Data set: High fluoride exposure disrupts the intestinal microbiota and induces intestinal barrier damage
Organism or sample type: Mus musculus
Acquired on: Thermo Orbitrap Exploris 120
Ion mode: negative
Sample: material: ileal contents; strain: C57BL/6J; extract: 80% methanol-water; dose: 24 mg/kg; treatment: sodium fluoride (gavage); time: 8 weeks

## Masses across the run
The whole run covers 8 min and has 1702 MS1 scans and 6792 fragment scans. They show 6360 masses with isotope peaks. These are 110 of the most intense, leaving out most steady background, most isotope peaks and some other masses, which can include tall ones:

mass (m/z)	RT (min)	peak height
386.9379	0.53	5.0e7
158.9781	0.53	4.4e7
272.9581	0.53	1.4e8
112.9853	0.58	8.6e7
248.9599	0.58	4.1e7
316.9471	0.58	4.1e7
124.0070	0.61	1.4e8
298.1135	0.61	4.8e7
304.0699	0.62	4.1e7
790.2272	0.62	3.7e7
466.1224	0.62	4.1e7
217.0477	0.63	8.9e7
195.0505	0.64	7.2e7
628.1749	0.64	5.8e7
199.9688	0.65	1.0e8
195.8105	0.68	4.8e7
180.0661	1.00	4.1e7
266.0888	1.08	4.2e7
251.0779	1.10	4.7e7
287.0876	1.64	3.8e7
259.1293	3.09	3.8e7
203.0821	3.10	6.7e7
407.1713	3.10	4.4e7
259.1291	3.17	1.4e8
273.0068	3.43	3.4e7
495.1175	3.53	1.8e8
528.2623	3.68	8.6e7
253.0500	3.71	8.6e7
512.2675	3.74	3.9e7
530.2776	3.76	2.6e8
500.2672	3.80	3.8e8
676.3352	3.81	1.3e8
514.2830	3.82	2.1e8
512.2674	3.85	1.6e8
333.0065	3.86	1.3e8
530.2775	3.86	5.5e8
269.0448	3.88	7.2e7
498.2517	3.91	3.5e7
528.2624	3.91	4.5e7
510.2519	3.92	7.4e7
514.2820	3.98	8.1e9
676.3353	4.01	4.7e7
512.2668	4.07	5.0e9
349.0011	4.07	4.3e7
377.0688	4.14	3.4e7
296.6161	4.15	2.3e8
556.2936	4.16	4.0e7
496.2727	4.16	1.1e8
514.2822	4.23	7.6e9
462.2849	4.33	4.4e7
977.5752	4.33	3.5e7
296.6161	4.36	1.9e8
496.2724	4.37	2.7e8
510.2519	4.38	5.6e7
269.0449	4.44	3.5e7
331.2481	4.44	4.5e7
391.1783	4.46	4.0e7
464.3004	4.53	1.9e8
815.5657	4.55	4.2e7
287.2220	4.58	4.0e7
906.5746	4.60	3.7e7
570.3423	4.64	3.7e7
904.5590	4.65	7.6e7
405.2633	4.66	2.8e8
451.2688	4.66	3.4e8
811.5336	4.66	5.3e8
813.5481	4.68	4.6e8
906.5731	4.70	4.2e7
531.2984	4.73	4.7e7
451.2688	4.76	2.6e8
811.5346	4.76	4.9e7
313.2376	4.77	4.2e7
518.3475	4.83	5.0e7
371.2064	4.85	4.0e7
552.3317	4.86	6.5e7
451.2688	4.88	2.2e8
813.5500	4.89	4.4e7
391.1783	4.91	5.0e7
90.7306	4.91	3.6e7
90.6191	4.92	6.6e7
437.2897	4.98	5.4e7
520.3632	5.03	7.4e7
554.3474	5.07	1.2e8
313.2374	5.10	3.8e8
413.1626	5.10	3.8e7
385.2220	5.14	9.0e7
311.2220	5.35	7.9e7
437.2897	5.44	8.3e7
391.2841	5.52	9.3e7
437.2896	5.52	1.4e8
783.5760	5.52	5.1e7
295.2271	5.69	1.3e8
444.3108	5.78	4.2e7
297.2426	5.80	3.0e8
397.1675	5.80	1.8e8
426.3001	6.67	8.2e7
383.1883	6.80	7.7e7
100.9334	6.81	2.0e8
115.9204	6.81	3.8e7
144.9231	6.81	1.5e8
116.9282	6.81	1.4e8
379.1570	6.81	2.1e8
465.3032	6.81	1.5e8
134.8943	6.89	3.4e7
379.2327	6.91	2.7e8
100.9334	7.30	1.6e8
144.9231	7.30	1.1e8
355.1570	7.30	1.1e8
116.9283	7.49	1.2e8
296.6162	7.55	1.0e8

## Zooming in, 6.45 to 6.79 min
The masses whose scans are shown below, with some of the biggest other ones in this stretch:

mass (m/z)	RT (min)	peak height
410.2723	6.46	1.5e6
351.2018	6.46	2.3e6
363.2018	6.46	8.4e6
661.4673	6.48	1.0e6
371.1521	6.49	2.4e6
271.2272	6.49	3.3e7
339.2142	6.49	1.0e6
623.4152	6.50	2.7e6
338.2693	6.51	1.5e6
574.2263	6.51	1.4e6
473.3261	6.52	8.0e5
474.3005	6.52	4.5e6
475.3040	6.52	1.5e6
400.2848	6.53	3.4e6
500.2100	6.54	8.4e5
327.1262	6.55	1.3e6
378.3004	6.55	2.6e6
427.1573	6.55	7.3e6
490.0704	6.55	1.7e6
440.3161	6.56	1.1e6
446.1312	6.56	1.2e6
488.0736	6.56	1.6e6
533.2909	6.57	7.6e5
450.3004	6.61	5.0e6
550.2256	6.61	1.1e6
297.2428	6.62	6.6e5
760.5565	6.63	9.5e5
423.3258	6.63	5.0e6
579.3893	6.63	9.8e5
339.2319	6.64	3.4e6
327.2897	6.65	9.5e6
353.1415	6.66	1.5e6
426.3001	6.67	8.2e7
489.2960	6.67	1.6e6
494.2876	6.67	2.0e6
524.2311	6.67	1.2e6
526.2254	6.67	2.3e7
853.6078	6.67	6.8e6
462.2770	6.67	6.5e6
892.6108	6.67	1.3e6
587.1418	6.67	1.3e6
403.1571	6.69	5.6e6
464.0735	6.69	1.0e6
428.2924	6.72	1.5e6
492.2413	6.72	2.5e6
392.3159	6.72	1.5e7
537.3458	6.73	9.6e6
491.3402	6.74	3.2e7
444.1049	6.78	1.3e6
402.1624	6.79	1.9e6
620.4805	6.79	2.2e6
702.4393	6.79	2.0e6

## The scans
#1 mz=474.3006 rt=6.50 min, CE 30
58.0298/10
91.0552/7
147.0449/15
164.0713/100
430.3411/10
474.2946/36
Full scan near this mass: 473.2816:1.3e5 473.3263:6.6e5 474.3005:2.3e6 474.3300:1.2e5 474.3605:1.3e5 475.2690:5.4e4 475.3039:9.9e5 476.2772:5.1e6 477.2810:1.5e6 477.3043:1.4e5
Probably FA 22:6 amide of phenylalanine, C31H41NO3, as [M-H]-.
Annotated peaks: 58.0298 C2H4NO-; 91.0552 C7H7-; 147.0449 C9H7O2-; 164.0713 C9H10NO2-; 474.2946 C31H40NO3- precursor

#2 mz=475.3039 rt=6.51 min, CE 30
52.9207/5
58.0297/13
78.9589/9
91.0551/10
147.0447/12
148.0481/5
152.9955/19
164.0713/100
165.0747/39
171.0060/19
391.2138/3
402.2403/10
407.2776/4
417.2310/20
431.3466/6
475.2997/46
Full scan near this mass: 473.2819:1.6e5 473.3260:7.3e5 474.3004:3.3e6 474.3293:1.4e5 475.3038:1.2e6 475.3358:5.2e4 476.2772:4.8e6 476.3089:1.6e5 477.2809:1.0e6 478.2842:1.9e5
Probably FA 22:6 amide of phenylalanine, C31H41NO3, as [M-H]-. What was isolated is the M+1 isotope of that ion.

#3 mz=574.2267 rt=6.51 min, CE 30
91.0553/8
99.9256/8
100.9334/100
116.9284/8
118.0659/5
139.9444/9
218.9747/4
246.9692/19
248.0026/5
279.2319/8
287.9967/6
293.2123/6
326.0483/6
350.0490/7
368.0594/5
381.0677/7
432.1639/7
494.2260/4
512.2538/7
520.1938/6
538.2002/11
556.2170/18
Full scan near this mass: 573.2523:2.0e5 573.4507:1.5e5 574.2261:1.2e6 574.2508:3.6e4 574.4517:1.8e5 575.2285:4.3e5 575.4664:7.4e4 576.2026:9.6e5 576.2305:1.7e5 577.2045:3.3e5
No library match. Formula: undetermined. Losses from the precursor: H2O to 556.2170. Small ions: 91.0553 C7H7-.

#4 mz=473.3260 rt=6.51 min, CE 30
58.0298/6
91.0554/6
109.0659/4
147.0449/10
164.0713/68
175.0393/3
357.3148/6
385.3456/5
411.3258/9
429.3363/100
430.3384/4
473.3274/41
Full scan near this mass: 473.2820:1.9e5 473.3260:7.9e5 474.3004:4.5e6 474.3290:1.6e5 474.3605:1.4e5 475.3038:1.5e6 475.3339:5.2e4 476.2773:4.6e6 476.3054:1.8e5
Ion formula probably C29H45O5-.
Annotated peaks: 91.0554 C7H7-; 109.0659 C7H9O-; 147.0449 C9H7O2-; 357.3148 C25H41O- loss of C4H4O4; 385.3456 C27H45O- loss of C2O4; 411.3258 C28H43O2- loss of CH2O3; 429.3363 C28H45O3- loss of CO2; 473.3274 C29H45O5- precursor

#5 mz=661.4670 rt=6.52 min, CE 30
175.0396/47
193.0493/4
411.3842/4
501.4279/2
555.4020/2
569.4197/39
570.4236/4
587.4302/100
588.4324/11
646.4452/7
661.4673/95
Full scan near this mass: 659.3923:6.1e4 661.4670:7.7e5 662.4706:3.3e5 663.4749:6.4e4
Composition C39H65O8-; not identified further. Likely class: Cinnamic acids and derivatives.
Annotated peaks: 175.0396 C10H7O3-; 193.0493 C10H9O4-; 569.4197 C36H57O5- loss of C3H8O3; 587.4302 C36H59O6- loss of C3H6O2; 661.4673 C39H65O8- precursor

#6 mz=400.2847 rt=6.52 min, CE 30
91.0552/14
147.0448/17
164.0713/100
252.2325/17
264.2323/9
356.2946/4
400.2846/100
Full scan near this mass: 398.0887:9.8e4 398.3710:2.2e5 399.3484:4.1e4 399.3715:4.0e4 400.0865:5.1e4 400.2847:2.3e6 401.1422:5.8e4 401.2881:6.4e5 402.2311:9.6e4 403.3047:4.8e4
A weak lead: FA 16:1 amide of phenylalanine, C25H39NO3, [M-H]-.
Annotated peaks: 91.0552 C7H7-; 147.0448 C9H7O2-; 164.0713 C9H10NO2-; 252.2325 C16H30NO- loss of C9H8O2; 264.2323 C17H30NO- loss of C8H8O2; 356.2946 C24H38NO- loss of CO2; 400.2846 C25H38NO3- precursor

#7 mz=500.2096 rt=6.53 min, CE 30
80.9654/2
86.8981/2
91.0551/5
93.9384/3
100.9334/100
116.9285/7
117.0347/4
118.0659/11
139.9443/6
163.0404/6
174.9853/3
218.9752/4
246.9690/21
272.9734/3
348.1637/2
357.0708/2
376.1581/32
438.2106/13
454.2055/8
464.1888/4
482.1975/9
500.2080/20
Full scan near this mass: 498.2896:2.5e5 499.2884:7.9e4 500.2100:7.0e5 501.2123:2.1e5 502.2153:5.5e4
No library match. Formula: undetermined. Small ions: 118.0659 C8H8N-, 91.0551 C7H7-.

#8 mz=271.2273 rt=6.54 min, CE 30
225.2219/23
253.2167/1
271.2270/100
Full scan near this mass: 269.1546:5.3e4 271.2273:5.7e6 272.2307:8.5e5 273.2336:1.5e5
Composition C16H31O3-; not identified further. Likely class: Fatty Acyls.
Annotated peaks: 225.2219 C15H29O- loss of CH2O2; 271.2270 C16H31O3- precursor

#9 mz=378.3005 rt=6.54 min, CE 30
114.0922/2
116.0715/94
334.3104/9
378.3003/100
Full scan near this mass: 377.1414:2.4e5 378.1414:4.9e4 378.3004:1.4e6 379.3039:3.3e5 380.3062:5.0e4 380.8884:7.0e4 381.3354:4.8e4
A weak lead: FA 18:2 amide of valine, C23H41NO3, [M-H]-.
Annotated peaks: 116.0715 C5H10NO2-; 334.3104 C22H40NO- loss of CO2; 378.3003 C23H40NO3- precursor

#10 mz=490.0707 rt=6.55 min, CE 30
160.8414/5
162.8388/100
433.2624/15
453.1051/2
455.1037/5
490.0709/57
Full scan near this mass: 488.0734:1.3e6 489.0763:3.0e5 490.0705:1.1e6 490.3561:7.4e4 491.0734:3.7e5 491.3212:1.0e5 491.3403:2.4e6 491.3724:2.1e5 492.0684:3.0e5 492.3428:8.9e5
Likely inorganic or metal-containing ion.

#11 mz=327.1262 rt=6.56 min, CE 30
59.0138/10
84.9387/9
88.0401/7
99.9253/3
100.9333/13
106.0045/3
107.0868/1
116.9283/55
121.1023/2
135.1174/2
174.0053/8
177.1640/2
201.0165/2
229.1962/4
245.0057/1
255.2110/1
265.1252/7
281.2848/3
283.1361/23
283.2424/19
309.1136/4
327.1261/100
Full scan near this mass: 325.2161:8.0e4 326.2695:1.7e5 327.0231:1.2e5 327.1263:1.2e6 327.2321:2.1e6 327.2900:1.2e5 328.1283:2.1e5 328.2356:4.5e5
Likely iron adduct ion: FeC15H27O4-. This scan alone may not settle the call. The spectrum may be mixed.

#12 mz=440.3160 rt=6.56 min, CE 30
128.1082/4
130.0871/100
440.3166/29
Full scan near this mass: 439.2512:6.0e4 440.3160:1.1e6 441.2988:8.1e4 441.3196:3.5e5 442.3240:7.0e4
A weak lead: FA 22:6 amide of leucine, C28H43NO3, [M-H]-.
Annotated peaks: 128.1082 C7H14NO-; 130.0871 C6H12NO2-; 440.3166 C28H42NO3- precursor

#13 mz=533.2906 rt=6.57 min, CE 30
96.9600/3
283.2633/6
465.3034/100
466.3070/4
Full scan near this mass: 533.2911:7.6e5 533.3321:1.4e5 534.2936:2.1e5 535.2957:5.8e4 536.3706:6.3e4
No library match. Candidate ion formulas, none certain: C24H46N4O5PS- 0.40.

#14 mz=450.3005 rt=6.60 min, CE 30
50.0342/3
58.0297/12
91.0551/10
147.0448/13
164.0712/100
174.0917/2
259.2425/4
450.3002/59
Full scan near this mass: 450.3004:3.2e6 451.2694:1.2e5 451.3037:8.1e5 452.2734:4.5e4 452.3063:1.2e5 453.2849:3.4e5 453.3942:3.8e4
A weak lead: FA 20:4 amide of phenylalanine, C29H41NO3, [M-H]-.
Annotated peaks: 58.0297 C2H4NO-; 91.0551 C7H7-; 147.0448 C9H7O2-; 164.0712 C9H10NO2-; 450.3002 C29H40NO3- precursor

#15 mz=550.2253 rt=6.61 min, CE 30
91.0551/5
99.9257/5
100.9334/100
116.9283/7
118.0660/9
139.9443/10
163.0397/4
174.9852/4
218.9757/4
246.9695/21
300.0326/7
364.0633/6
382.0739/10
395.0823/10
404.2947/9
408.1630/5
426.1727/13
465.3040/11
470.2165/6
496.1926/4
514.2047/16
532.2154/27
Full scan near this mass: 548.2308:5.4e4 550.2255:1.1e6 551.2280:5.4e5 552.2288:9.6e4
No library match. Formula: undetermined. Losses from the precursor: H2O to 532.2154, 2 H2O to 514.2047. Small ions: 118.0660 C8H8N-.

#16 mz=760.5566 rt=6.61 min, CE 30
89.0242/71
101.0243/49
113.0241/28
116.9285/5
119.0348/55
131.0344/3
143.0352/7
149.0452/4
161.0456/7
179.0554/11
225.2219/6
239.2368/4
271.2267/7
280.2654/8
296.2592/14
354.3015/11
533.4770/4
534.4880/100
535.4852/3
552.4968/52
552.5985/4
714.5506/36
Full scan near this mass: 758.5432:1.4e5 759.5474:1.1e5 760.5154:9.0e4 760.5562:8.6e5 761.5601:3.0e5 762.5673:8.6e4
Composition C41H78NO11-; not identified further.
Annotated peaks: 89.0242 C3H5O3-; 101.0243 C4H5O3-; 113.0241 C5H5O3-; 119.0348 C4H7O4-; 143.0352 C6H7O4-; 149.0452 C5H9O5-; 161.0456 C6H9O5-; 179.0554 C6H11O6-; 225.2219 C15H29O-; 271.2267 C16H31O3-; 296.2592 C18H34NO2-; 354.3015 C21H40NO3-; 534.4880 C34H64NO3-; 552.4968 C34H66NO4-; 714.5506 C40H76NO9- loss of CH2O2

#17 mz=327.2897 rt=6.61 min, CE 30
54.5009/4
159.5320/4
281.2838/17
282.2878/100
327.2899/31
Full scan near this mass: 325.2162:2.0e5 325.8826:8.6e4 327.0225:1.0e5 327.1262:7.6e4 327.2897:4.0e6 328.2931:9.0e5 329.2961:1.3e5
Ion formula probably C20H39O3-. Much of the strong signal is not assigned to this ion.

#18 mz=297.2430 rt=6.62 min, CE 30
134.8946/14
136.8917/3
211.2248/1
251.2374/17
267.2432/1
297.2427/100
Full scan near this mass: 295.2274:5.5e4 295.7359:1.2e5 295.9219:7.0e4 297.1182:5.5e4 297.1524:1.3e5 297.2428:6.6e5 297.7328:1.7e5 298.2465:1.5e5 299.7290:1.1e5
Composition C18H33O3-; not identified further. Likely class: Fatty Acyls.
Annotated peaks: 251.2374 C17H31O- loss of CH2O2; 297.2427 C18H33O3- precursor

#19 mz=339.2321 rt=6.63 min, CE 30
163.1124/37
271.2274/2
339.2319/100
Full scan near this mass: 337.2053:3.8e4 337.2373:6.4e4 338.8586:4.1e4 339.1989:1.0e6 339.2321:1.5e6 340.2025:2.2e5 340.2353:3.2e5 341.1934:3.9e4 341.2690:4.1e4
Ion C23H31O2-, likely [M-H]- of C23H32O2; structure open.
Annotated peaks: 163.1124 C11H15O- loss of C12H16O; 339.2319 C23H31O2- precursor
Structure candidates for C23H32O2 [M-H]-, most likely first: 2,2`-Methylenebis(6-tert-butyl-p-cresol), Cc1cc(Cc2cc(C)cc(C(C)(C)C)c2O)c(O)c(C(C)(C)C)c1 (39%); Cc1ccc(Cc2ccc(C)c(C(C)(C)C)c2O)c(O)c1C(C)(C)C (5%); Cc1cc(O)c(C(C)(C)C)cc1Cc1cc(C(C)(C)C)c(O)cc1C (4%); other (52%)

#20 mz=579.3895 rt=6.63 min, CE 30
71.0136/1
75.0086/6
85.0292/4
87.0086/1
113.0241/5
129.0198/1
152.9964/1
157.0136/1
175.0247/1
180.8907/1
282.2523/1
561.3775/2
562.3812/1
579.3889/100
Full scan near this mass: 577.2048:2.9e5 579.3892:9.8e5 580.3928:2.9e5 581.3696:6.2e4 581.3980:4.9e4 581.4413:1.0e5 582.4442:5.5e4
Ion C33H55O8-, likely [M-H]- of C33H56O8; structure open.
Annotated peaks: 71.0136 C3H3O2-; 75.0086 C2H3O3-; 85.0292 C4H5O2-; 87.0086 C3H3O3-; 113.0241 C5H5O3-; 129.0198 C5H5O4-; 157.0136 C6H5O5-; 175.0247 C6H7O6-; 561.3775 C33H53O7- loss of H2O; 579.3889 C33H55O8- precursor

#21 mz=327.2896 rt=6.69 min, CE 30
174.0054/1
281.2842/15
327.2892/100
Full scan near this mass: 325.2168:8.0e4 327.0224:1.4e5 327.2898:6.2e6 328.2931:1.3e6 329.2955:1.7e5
Composition C20H39O3-; not identified further.
Annotated peaks: 281.2842 C19H37O- loss of CH2O2; 327.2892 C20H39O3- precursor

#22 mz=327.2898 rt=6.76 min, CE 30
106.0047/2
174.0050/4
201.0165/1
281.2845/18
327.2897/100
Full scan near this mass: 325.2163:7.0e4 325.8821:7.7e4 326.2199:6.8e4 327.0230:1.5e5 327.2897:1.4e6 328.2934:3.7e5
Composition C20H39O3-; not identified further.
Annotated peaks: 281.2845 C19H37O- loss of CH2O2; 327.2897 C20H39O3- precursor

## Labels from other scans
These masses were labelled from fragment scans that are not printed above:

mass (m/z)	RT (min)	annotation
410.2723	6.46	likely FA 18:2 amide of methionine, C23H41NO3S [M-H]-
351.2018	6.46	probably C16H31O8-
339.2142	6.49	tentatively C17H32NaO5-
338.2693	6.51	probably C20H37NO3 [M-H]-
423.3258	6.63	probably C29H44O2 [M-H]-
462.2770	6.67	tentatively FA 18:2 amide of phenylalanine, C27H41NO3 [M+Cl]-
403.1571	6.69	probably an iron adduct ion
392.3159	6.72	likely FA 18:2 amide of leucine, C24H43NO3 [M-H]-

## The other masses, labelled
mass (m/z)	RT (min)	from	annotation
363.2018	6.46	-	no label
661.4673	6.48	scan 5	C39H65O8-
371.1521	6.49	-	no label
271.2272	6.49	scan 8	C16H31O3-
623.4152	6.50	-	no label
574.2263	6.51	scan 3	no label
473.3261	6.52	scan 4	tentatively C29H45O5-
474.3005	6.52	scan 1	likely FA 22:6 amide of phenylalanine, C31H41NO3 [M-H]-
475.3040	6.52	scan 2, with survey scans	probably an isotope peak of 474.3005
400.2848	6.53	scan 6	tentatively FA 16:1 amide of phenylalanine, C25H39NO3 [M-H]-
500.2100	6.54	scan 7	no label
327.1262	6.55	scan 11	probably an iron adduct ion
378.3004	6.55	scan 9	tentatively FA 18:2 amide of valine, C23H41NO3 [M-H]-
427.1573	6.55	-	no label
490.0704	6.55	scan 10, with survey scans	probably an isotope peak of 488.0736
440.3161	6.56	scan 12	tentatively FA 22:6 amide of leucine, C28H43NO3 [M-H]-
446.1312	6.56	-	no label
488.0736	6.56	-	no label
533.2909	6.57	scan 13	no label
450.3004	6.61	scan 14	tentatively FA 20:4 amide of phenylalanine, C29H41NO3 [M-H]-
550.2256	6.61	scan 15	no label
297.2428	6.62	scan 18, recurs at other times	C18H33O3- (perhaps background, or a peak's tail)
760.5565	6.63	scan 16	C41H78NO11-
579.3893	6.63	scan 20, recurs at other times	probably C33H56O8 [M-H]- (perhaps background, or a peak's tail)
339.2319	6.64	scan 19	probably C23H32O2 [M-H]-
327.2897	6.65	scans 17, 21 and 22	tentatively C20H39O3- (the spectrum may be mixed)
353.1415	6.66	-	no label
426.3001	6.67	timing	probably [M-H]- of the molecule that gives 462.2770 (tentatively FA 18:2 amide of phenylalanine)
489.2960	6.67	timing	probably [M+NO3]- of the molecule that gives 462.2770 (tentatively FA 18:2 amide of phenylalanine)
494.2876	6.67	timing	probably [M-H+HCOONa]- of the molecule that gives 462.2770 (tentatively FA 18:2 amide of phenylalanine)
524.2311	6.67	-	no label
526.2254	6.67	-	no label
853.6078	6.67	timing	probably [2M-H]- of the molecule that gives 462.2770 (tentatively FA 18:2 amide of phenylalanine)
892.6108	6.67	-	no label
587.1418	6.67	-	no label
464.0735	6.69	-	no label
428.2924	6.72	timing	probably [M+Cl]- of the molecule that gives 392.3159 (likely FA 18:2 amide of leucine)
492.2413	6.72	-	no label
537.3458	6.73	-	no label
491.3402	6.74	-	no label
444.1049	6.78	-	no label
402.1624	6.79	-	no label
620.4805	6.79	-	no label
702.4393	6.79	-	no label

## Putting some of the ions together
- At 6.67 min, 5 masses probably come from one molecule, tentatively FA 18:2 amide of phenylalanine (C27H41NO3): 462.2770 [M+Cl]-, 426.3001 [M-H]-, 489.2960 [M+NO3]-, 494.2876 [M-H+HCOONa]- and 853.6078 [2M-H]-.
- At 6.72 min, 2 masses probably come from one molecule, likely FA 18:2 amide of leucine (C24H43NO3): 392.3159 [M-H]- and 428.2924 [M+Cl]-.